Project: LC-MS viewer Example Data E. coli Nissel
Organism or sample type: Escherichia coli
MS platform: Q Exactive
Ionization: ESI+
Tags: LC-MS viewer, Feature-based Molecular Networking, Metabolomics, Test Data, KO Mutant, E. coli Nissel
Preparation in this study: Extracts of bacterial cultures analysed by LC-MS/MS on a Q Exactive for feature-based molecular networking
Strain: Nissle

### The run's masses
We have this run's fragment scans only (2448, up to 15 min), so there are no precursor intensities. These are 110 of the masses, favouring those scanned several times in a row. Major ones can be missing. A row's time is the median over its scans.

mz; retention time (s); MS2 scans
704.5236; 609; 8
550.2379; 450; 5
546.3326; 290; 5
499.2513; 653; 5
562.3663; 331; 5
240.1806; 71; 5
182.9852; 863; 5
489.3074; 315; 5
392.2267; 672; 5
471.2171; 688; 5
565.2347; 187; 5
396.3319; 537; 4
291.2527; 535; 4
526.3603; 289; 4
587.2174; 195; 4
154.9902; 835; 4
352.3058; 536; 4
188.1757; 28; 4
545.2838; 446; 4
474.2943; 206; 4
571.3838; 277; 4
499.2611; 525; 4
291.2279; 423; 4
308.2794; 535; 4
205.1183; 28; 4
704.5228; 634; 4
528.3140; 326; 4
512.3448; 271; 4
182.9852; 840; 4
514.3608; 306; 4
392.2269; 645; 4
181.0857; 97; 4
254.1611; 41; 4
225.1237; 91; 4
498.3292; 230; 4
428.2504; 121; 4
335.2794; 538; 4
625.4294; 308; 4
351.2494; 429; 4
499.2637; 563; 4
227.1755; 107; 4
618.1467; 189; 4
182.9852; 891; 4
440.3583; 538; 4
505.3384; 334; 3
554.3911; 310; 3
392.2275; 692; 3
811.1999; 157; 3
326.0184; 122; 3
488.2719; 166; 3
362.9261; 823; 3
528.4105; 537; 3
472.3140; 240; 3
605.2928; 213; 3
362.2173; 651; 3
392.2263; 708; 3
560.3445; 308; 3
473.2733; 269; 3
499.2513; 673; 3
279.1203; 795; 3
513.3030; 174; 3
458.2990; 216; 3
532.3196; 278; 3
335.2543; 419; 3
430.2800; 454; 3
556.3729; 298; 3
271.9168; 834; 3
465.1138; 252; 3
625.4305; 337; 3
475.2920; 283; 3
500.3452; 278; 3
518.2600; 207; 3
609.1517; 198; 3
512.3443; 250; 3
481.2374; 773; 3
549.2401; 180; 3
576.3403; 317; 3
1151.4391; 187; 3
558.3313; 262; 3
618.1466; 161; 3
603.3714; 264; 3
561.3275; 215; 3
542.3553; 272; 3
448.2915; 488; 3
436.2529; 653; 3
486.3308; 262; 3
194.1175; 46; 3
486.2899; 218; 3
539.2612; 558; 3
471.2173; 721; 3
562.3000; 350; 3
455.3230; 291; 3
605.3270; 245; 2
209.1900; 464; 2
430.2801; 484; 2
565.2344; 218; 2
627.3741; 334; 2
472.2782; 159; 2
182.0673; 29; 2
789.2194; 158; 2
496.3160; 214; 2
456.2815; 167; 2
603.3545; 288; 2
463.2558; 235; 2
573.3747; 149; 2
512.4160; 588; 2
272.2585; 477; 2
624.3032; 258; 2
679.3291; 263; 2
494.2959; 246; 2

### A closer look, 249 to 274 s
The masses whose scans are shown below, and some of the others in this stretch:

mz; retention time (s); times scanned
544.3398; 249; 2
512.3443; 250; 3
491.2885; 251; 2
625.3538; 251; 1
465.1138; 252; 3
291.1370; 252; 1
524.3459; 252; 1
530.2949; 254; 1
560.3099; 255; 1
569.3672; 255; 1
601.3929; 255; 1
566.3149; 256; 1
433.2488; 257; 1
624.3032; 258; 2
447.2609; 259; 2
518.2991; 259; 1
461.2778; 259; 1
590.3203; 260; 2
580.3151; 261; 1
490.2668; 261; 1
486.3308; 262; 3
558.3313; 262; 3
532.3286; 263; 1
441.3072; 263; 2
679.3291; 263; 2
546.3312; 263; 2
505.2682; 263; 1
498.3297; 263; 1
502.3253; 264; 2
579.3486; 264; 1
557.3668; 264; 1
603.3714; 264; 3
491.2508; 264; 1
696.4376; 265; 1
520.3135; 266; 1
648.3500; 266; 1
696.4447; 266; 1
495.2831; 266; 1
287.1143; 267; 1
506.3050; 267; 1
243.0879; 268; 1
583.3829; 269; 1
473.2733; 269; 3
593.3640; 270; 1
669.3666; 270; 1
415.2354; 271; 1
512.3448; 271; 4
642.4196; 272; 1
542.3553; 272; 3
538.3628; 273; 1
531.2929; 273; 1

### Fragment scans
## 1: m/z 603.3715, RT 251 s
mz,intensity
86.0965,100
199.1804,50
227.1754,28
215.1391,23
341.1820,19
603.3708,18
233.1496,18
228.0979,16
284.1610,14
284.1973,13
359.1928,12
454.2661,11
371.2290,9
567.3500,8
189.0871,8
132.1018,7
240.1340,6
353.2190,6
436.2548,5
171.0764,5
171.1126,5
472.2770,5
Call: Likely formula C27H50N6O9 ([M+H]+, ion C27H51N6O9+). (p = 0.90). Likely class: Carboxylic acids and derivatives.
Peak formulas, by exact mass: 603.3708 precursor; 567.3500 C27H47N6O7+; 472.2770 C21H38N5O7+; 454.2661 C21H36N5O6+; 436.2548 C20H38NO9+; 359.1928 C15H27N4O6+; 353.2190 C17H29N4O4+; 284.1973 C14H26N3O3+; 284.1610 C13H22N3O4+; 240.1340 C11H18N3O3+; 233.1496 C10H21N2O4+; 228.0979 C9H14N3O4+; 227.1754 C12H23N2O2+; 215.1391 C10H19N2O3+; 199.1804 C11H23N2O+; 189.0871 C7H13N2O4+; 171.1126 C8H15N2O2+; 171.0764 C7H11N2O3+; 132.1018 C6H14NO2+; 86.0965 C5H12N+

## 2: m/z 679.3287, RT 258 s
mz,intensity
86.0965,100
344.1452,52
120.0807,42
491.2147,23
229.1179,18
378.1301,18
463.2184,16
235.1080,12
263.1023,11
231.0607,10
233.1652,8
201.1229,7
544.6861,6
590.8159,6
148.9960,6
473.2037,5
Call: Likely formula C31H46N6O11 ([M+H]+, ion C31H47N6O11+). (p = 0.99).
Peak formulas, by exact mass: 491.2147 C23H31N4O8+; 378.1301 C17H20N3O7+; 263.1023 C13H15N2O4+; 235.1080 C12H15N2O3+; 233.1652 C14H21N2O+; 231.0607 C8H11N2O6+; 229.1179 C10H17N2O4+; 201.1229 C9H17N2O3+; 120.0807 C8H10N+; 86.0965 C5H12N+

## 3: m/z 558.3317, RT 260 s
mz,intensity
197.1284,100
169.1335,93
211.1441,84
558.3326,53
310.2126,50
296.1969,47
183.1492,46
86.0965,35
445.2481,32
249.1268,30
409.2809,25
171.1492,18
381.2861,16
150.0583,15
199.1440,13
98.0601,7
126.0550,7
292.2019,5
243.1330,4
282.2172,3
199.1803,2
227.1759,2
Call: Likely formula C26H47N5O6S ([M+H]+, ion C26H48N5O6S+). (p = 0.81).
Peak formulas, by exact mass: 558.3326 precursor; 445.2481 C20H37N4O5S+; 409.2809 C21H37N4O4+; 381.2861 C20H37N4O3+; 310.2126 C16H28N3O3+; 296.1969 C15H26N3O3+; 292.2019 C16H26N3O2+; 211.1441 C11H19N2O2+; 199.1440 C10H19N2O2+; 197.1284 C10H17N2O2+; 183.1492 C10H19N2O+; 171.1492 C9H19N2O+; 169.1335 C9H17N2O+; 150.0583 C5H12NO2S+; 126.0550 C6H8NO2+; 98.0601 C5H8NO+; 86.0965 C5H12N+

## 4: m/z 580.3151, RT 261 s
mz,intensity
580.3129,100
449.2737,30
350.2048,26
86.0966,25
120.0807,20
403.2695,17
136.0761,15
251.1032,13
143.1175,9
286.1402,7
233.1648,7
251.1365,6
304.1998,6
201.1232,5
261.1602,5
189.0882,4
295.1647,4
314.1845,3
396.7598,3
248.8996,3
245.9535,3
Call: Elutes with scan 3, and the two masses fit one molecule, C26H47N5O6S, as [M+H]+ there and [M+Na]+ here. The ion is then C26H47N5NaO6S+.
Peak formulas, by exact mass: 580.3129 precursor; 304.1998 C15H27N3NaO2+; 295.1647 C15H23N2O4+; 251.1365 C11H20N2NaO3+; 233.1648 C14H21N2O+; 201.1232 C9H17N2O3+; 189.0882 C10H14NaO2+; 143.1175 C7H15N2O+; 136.0761 C8H10NO+; 120.0807 C8H10N+; 86.0966 C5H12N+

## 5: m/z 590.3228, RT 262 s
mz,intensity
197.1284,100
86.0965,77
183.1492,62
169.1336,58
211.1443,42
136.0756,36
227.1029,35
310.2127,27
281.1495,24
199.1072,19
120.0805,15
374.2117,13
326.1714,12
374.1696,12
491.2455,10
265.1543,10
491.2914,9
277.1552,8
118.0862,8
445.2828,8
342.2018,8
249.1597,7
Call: Fragments with one fitting formula: 169.1336 C9H17N2O+, 120.0805 C8H10N+, 118.0862 C5H12NO2+, 86.0965 C5H12N+. Commonly read as 86.0965 (leucine or isoleucine immonium), though other structures fit.

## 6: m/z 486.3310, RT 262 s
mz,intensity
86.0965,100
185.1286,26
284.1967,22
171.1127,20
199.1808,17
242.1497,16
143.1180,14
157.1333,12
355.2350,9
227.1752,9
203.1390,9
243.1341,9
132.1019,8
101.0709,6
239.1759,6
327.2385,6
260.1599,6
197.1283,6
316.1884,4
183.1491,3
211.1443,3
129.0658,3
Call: Likely formula C23H43N5O6 ([M+H]+, ion C23H44N5O6+). (p = 0.81).
Peak formulas, by exact mass: 355.2350 C17H31N4O4+; 327.2385 C16H31N4O3+; 284.1967 C14H26N3O3+; 260.1599 C11H22N3O4+; 243.1341 C11H19N2O4+; 242.1497 C11H20N3O3+; 239.1759 C13H23N2O2+; 227.1752 C12H23N2O2+; 203.1390 C9H19N2O3+; 199.1808 C11H23N2O+; 197.1283 C10H17N2O2+; 185.1286 C9H17N2O2+; 171.1127 C8H15N2O2+; 157.1333 C8H17N2O+; 143.1180 C7H15N2O+; 132.1019 C6H14NO2+; 101.0709 C4H9N2O+; 86.0965 C5H12N+

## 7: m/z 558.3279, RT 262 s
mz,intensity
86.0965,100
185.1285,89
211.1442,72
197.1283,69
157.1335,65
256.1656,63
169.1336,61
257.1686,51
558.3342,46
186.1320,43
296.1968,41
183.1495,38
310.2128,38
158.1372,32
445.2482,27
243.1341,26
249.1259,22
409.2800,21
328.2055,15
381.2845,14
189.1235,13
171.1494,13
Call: Fragments with one fitting formula: 171.1494 C9H19N2O+, 169.1336 C9H17N2O+, 157.1335 C8H17N2O+, 86.0965 C5H12N+. Commonly read as 86.0965 (leucine or isoleucine immonium), though other structures fit.

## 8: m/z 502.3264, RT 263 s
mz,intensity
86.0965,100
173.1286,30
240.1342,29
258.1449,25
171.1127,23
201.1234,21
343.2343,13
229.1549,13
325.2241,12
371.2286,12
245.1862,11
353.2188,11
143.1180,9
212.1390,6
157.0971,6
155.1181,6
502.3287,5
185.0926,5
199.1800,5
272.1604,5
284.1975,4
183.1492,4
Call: Likely formula C23H43N5O7 ([M+H]+, ion C23H44N5O7+). (p = 0.94).
Peak formulas, by exact mass: 502.3287 precursor; 371.2286 C17H31N4O5+; 353.2188 C17H29N4O4+; 343.2343 C16H31N4O4+; 325.2241 C16H29N4O3+; 284.1975 C14H26N3O3+; 272.1604 C12H22N3O4+; 258.1449 C11H20N3O4+; 245.1862 C12H25N2O3+; 240.1342 C11H18N3O3+; 229.1549 C11H21N2O3+; 212.1390 C10H18N3O2+; 201.1234 C9H17N2O3+; 199.1800 C11H23N2O+; 185.0926 C8H13N2O3+; 173.1286 C8H17N2O2+; 171.1127 C8H15N2O2+; 157.0971 C7H13N2O2+; 155.1181 C8H15N2O+; 143.1180 C7H15N2O+; 86.0965 C5H12N+

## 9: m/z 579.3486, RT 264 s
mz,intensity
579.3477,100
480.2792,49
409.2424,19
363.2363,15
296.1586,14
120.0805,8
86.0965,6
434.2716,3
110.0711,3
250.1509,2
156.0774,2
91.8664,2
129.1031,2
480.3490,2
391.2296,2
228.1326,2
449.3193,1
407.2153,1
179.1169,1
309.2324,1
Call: Likely formula C26H48N6O7 ([M+Na]+, ion C26H48N6NaO7+). (p = 0.97).
Peak formulas, by exact mass: 579.3477 precursor; 480.2792 C21H39N5NaO6+; 296.1586 C12H23N3NaO4+; 250.1509 C8H20N5O4+; 156.0774 C6H10N3O2+; 129.1031 C6H13N2O+; 120.0805 C8H10N+; 110.0711 C5H8N3+; 86.0965 C5H12N+

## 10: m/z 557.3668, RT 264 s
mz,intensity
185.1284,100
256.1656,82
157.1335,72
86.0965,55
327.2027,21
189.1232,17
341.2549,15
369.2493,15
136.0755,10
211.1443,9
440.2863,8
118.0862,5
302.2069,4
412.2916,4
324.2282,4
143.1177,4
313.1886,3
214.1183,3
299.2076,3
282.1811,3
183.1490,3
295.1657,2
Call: Appears at about the same time as scan 9, and the two masses fit one molecule, C26H48N6O7, as [M+Na]+ there and [M+H]+ here. So this ion is probably C26H49N6O7+.
Peak formulas, by exact mass: 440.2863 C21H38N5O5+; 369.2493 C18H33N4O4+; 341.2549 C17H33N4O3+; 327.2027 C15H27N4O4+; 302.2069 C14H28N3O4+; 256.1656 C12H22N3O3+; 211.1443 C11H19N2O2+; 189.1232 C8H17N2O3+; 185.1284 C9H17N2O2+; 157.1335 C8H17N2O+; 136.0755 C8H10NO+; 118.0862 C5H12NO2+; 86.0965 C5H12N+

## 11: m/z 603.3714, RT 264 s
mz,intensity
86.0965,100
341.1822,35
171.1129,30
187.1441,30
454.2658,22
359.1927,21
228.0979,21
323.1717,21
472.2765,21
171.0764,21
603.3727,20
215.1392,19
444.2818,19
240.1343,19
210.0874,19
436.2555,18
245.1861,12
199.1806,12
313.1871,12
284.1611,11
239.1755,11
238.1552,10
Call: Likely formula C27H50N6O9 ([M+H]+, ion C27H51N6O9+). (p = 0.91).
Peak formulas, by exact mass: 603.3727 precursor; 472.2765 C21H38N5O7+; 454.2658 C21H36N5O6+; 444.2818 C20H38N5O6+; 436.2555 C20H38NO9+; 359.1927 C15H27N4O6+; 284.1611 C13H22N3O4+; 245.1861 C12H25N2O3+; 240.1343 C11H18N3O3+; 239.1755 C13H23N2O2+; 238.1552 C12H20N3O2+; 228.0979 C9H14N3O4+; 215.1392 C10H19N2O3+; 210.0874 C9H12N3O3+; 199.1806 C11H23N2O+; 187.1441 C9H19N2O2+; 171.1129 C8H15N2O2+; 171.0764 C7H11N2O3+; 86.0965 C5H12N+

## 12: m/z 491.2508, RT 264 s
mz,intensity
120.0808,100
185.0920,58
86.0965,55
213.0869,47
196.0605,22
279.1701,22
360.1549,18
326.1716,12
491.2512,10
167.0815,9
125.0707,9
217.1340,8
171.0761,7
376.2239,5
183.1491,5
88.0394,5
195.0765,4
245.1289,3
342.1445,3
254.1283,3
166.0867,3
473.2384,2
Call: Likely formula C24H34N4O7 ([M+H]+, ion C24H35N4O7+). (p = 1.00).
Peak formulas, by exact mass: 491.2512 precursor; 376.2239 C20H30N3O4+; 360.1549 C18H22N3O5+; 326.1716 C15H24N3O5+; 279.1701 C15H23N2O3+; 217.1340 C13H17N2O+; 213.0869 C9H13N2O4+; 196.0605 C9H10NO4+; 195.0765 C9H11N2O3+; 185.0920 C8H13N2O3+; 183.1491 C10H19N2O+; 171.0761 C7H11N2O3+; 167.0815 C8H11N2O2+; 125.0707 C6H9N2O+; 120.0808 C8H10N+; 88.0394 C3H6NO2+; 86.0965 C5H12N+

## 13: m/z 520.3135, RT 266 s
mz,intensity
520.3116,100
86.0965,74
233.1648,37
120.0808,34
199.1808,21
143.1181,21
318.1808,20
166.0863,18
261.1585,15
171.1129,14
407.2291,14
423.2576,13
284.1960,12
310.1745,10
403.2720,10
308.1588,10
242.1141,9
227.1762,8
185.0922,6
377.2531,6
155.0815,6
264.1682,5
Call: Composition C26H42N5O6+; not identified further. This ion alone may not settle the call. (p = 0.94).
Peak formulas, by exact mass: 520.3116 precursor; 407.2291 C20H31N4O5+; 377.2531 C20H33N4O3+; 318.1808 C17H24N3O3+; 284.1960 C14H26N3O3+; 242.1141 C10H16N3O4+; 233.1648 C14H21N2O+; 227.1762 C12H23N2O2+; 199.1808 C11H23N2O+; 185.0922 C8H13N2O3+; 171.1129 C8H15N2O2+; 166.0863 C9H12NO2+; 155.0815 C7H11N2O2+; 143.1181 C7H15N2O+; 120.0808 C8H10N+; 86.0965 C5H12N+

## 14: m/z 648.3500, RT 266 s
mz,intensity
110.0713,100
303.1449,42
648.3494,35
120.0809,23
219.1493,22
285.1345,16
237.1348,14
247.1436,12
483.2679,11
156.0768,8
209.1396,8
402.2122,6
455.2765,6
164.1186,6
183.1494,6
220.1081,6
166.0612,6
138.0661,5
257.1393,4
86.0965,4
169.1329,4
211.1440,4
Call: Likely formula C34H45N7O6 ([M+H]+, ion C34H46N7O6+). (p = 1.00).
Peak formulas, by exact mass: 648.3494 precursor; 455.2765 C24H35N6O3+; 402.2122 C20H28N5O4+; 303.1449 C15H19N4O3+; 247.1436 C14H19N2O2+; 237.1348 C11H17N4O2+; 220.1081 C11H14N3O2+; 219.1493 C13H19N2O+; 209.1396 C10H17N4O+; 183.1494 C10H19N2O+; 169.1329 C9H17N2O+; 166.0612 C7H8N3O2+; 164.1186 C9H14N3+; 156.0768 C6H10N3O2+; 138.0661 C6H8N3O+; 120.0809 C8H10N+; 110.0713 C5H8N3+; 86.0965 C5H12N+

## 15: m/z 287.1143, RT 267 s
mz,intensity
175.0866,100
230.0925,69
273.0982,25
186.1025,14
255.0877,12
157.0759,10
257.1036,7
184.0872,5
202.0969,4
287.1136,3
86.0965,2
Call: Likely formula C14H14N4O3 ([M+H]+, ion C14H15N4O3+). (p = 0.96).
Possible structures for C14H14N4O3 [M+H]+ (probability): 0.32 10-(methoxymethyl)-7,8-dimethylbenzo[g]pteridine-2,4-dione, COCn1c2nc(=O)[nH]c(=O)c-2nc2cc(C)c(C)cc21; 0.08 10-(2-hydroxyethyl)-7,8-dimethylbenzo[g]pteridine-2,4-dione, Cc1cc2nc3c(=O)[nH]c(=O)nc-3n(CCO)c2cc1C; 0.04 COCn1c(=O)nc(O)c2nc3cc(C)c(C)cc3nc21 (in silico); 0.03 Cc1cc2c(cc1C)[n+]([O-])c1c(=O)n(C)c(=O)nc-1n2C; 0.53 none of these
Peak formulas, by exact mass: 287.1136 precursor; 273.0982 C13H13N4O3+; 257.1036 C13H13N4O2+; 255.0877 C13H11N4O2+; 230.0925 C12H12N3O2+; 186.1025 C11H12N3+; 184.0872 C11H10N3+; 175.0866 C10H11N2O+; 157.0759 C10H9N2+

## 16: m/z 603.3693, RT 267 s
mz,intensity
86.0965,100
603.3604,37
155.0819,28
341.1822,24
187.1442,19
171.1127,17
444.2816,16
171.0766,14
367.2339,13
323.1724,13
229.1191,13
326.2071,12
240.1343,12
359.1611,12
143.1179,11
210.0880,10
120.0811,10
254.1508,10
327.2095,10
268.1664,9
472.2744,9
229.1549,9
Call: Likely formula C27H50N6O9 ([M+H]+, ion C27H51N6O9+). A better scan would help confirm this. (p = 0.80).
Peak formulas, by exact mass: 472.2744 C21H38N5O7+; 444.2816 C20H38N5O6+; 326.2071 C16H28N3O4+; 323.1724 C15H23N4O4+; 268.1664 C13H22N3O3+; 254.1508 C12H20N3O3+; 240.1343 C11H18N3O3+; 229.1549 C11H21N2O3+; 210.0880 C9H12N3O3+; 187.1442 C9H19N2O2+; 171.1127 C8H15N2O2+; 171.0766 C7H11N2O3+; 155.0819 C7H11N2O2+; 143.1179 C7H15N2O+; 120.0811 C8H10N+; 86.0965 C5H12N+

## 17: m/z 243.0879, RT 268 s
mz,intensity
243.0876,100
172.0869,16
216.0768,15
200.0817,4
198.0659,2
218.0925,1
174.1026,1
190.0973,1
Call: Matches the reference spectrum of lumichrome. Formula C12H10N4O2, ion [M+H]+, structure Cc1cc2nc3nc(O)nc(O)c3nc2cc1C.
Peak formulas, by exact mass: 243.0876 precursor; 216.0768 C11H10N3O2+; 200.0817 C11H10N3O+; 198.0659 C11H8N3O+; 172.0869 C10H10N3+

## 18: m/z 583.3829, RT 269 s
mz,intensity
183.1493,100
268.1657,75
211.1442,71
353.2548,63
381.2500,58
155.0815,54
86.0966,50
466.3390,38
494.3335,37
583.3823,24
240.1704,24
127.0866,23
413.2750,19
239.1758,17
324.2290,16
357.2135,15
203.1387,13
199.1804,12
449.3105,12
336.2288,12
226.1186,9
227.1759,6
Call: Likely formula C28H50N6O7 ([M+H]+, ion C28H51N6O7+). (p = 0.99).
Peak formulas, by exact mass: 583.3823 precursor; 494.3335 C25H44N5O5+; 466.3390 C24H44N5O4+; 413.2750 C20H37N4O5+; 381.2500 C19H33N4O4+; 357.2135 C16H29N4O5+; 336.2288 C18H30N3O3+; 324.2290 C17H30N3O3+; 268.1657 C13H22N3O3+; 240.1704 C12H22N3O2+; 239.1758 C13H23N2O2+; 227.1759 C12H23N2O2+; 226.1186 C10H16N3O3+; 211.1442 C11H19N2O2+; 203.1387 C9H19N2O3+; 199.1804 C11H23N2O+; 183.1493 C10H19N2O+; 155.0815 C7H11N2O2+; 127.0866 C6H11N2O+; 86.0966 C5H12N+

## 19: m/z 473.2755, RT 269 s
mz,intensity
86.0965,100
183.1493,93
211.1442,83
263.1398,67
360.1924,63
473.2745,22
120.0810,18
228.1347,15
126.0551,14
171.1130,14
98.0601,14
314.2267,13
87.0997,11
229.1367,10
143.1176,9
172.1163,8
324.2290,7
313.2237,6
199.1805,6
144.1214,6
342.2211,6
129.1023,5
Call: Likely formula C25H36N4O5 ([M+H]+, ion C25H37N4O5+). A better scan would help confirm this. (p = 0.90).
Possible structures for C25H36N4O5 [M+H]+ (probability): 0.07 CC(C)CC(N)C(=O)N1CCCC1C(=O)N1CCCC1C(=O)NC(Cc1ccccc1)C(=O)O (in silico); 0.03 CCC(C)C(N)C(=O)N1CCCC1C(=O)N1CCCC1C(=O)NC(Cc1ccccc1)C(=O)O (in silico); 0.90 none of these
Peak formulas, by exact mass: 473.2745 precursor; 360.1924 C19H26N3O4+; 324.2290 C17H30N3O3+; 313.2237 C15H29N4O3+; 263.1398 C14H19N2O3+; 228.1347 C10H18N3O3+; 211.1442 C11H19N2O2+; 199.1805 C11H23N2O+; 183.1493 C10H19N2O+; 171.1130 C8H15N2O2+; 143.1176 C7H15N2O+; 129.1023 C6H13N2O+; 126.0551 C6H8NO2+; 120.0810 C8H10N+; 98.0601 C5H8NO+; 86.0965 C5H12N+

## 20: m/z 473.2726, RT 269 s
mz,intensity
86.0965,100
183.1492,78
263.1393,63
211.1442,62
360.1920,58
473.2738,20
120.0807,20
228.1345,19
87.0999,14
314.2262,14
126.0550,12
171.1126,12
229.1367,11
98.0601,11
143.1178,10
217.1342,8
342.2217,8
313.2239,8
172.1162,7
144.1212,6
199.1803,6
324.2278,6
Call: Likely formula C25H36N4O5 ([M+H]+, ion C25H37N4O5+). (p = 0.92).
Possible structures for C25H36N4O5 [M+H]+ (probability): 0.09 CC(C)CC(N)C(=O)N1CCCC1C(=O)N1CCCC1C(=O)NC(Cc1ccccc1)C(=O)O (in silico); 0.04 CCC(C)C(N)C(=O)N1CCCC1C(=O)N1CCCC1C(=O)NC(Cc1ccccc1)C(=O)O (in silico); 0.87 none of these
Peak formulas, by exact mass: 473.2738 precursor; 360.1920 C19H26N3O4+; 324.2278 C17H30N3O3+; 313.2239 C15H29N4O3+; 263.1393 C14H19N2O3+; 228.1345 C10H18N3O3+; 217.1342 C13H17N2O+; 211.1442 C11H19N2O2+; 199.1803 C11H23N2O+; 183.1492 C10H19N2O+; 171.1126 C8H15N2O2+; 143.1178 C7H15N2O+; 126.0550 C6H8NO2+; 120.0807 C8H10N+; 98.0601 C5H8NO+; 86.0965 C5H12N+

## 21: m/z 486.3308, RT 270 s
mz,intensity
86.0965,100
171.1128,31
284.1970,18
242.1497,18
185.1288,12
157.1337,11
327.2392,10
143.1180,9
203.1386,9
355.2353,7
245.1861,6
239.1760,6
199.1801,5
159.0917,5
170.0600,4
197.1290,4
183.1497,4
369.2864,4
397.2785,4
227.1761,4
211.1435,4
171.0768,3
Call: Likely formula C23H43N5O6 ([M+H]+, ion C23H44N5O6+). (p = 0.79).
Peak formulas, by exact mass: 369.2864 C19H37N4O3+; 327.2392 C16H31N4O3+; 284.1970 C14H26N3O3+; 245.1861 C12H25N2O3+; 242.1497 C11H20N3O3+; 239.1760 C13H23N2O2+; 203.1386 C9H19N2O3+; 199.1801 C11H23N2O+; 197.1290 C10H17N2O2+; 185.1288 C9H17N2O2+; 183.1497 C10H19N2O+; 171.1128 C8H15N2O2+; 170.0600 C11H8NO+; 159.0917 C10H11N2+; 157.1337 C8H17N2O+; 143.1180 C7H15N2O+; 86.0965 C5H12N+

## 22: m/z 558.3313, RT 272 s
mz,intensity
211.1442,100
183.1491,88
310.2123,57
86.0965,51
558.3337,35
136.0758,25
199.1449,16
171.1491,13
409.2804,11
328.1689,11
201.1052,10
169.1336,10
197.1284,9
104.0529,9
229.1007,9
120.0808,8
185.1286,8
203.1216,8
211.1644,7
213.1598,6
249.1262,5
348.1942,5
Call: Likely formula C26H47N5O6S ([M+H]+, ion C26H48N5O6S+). (p = 0.76).
Peak formulas, by exact mass: 558.3337 precursor; 409.2804 C21H37N4O4+; 328.1689 C15H26N3O3S+; 310.2123 C16H28N3O3+; 213.1598 C11H21N2O2+; 211.1442 C11H19N2O2+; 203.1216 C9H19N2OS+; 201.1052 C9H17N2OS+; 199.1449 C10H19N2O2+; 197.1284 C10H17N2O2+; 185.1286 C9H17N2O2+; 183.1491 C10H19N2O+; 171.1491 C9H19N2O+; 169.1336 C9H17N2O+; 136.0758 C8H10NO+; 120.0808 C8H10N+; 104.0529 C4H10NS+; 86.0965 C5H12N+

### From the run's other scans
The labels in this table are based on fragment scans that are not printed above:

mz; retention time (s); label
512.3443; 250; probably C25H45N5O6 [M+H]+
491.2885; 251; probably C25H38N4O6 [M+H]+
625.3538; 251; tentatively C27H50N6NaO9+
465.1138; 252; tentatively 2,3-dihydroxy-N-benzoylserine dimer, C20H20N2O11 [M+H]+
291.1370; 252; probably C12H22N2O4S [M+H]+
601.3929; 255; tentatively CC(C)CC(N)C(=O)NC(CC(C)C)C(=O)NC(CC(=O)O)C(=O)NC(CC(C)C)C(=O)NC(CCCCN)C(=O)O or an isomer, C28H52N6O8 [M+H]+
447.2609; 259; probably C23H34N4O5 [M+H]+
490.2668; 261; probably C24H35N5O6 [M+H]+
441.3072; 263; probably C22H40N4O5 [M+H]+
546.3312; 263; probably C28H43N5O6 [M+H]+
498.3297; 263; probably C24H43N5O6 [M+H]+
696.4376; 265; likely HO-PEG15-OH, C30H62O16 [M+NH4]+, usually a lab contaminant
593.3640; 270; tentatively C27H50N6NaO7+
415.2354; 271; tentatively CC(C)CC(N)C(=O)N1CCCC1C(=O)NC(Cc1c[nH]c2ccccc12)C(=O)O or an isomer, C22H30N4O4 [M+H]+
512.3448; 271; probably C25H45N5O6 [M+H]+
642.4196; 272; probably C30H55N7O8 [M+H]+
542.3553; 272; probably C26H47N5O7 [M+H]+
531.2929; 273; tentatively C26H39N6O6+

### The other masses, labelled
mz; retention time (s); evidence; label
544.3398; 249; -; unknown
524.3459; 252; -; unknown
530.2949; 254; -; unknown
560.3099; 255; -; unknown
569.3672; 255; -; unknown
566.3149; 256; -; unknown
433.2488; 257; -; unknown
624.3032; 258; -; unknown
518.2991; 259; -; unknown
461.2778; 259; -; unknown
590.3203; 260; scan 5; unknown
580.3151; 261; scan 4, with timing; probably [M+Na]+ of the molecule that gives 558.3313 (C26H47N5O6S)
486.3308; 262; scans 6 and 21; probably C23H43N5O6 [M+H]+
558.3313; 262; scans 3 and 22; probably C26H47N5O6S [M+H]+
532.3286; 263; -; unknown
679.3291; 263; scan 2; probably C31H46N6O11 [M+H]+
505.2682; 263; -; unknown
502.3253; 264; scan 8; probably C23H43N5O7 [M+H]+
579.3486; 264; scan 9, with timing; probably [M+Na]+ of the molecule that gives 557.3668 (C26H48N6O7)
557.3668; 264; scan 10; probably C26H48N6O7 [M+H]+
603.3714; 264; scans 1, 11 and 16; probably C27H50N6O9 [M+H]+
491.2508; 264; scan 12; probably C24H34N4O7 [M+H]+
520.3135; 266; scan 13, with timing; probably C26H42N5O6+, though it may just be [M+Na]+ of the molecule that gives 498.3297 (C24H43N5O6)
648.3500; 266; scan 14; probably C34H45N7O6 [M+H]+
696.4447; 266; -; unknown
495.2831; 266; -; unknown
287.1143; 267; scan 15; probably C14H14N4O3 [M+H]+
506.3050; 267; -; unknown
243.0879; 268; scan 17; putatively lumichrome, C12H10N4O2 [M+H]+
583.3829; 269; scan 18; probably C28H50N6O7 [M+H]+
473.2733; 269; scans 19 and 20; probably C25H36N4O5 [M+H]+
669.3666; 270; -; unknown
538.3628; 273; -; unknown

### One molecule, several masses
- At 262 s, 2 masses probably come from one molecule, C26H47N5O6S: 558.3313 [M+H]+ and 580.3151 [M+Na]+.
- At 264 s, 2 masses probably come from one molecule, C26H48N6O7: 557.3668 [M+H]+ and 579.3486 [M+Na]+.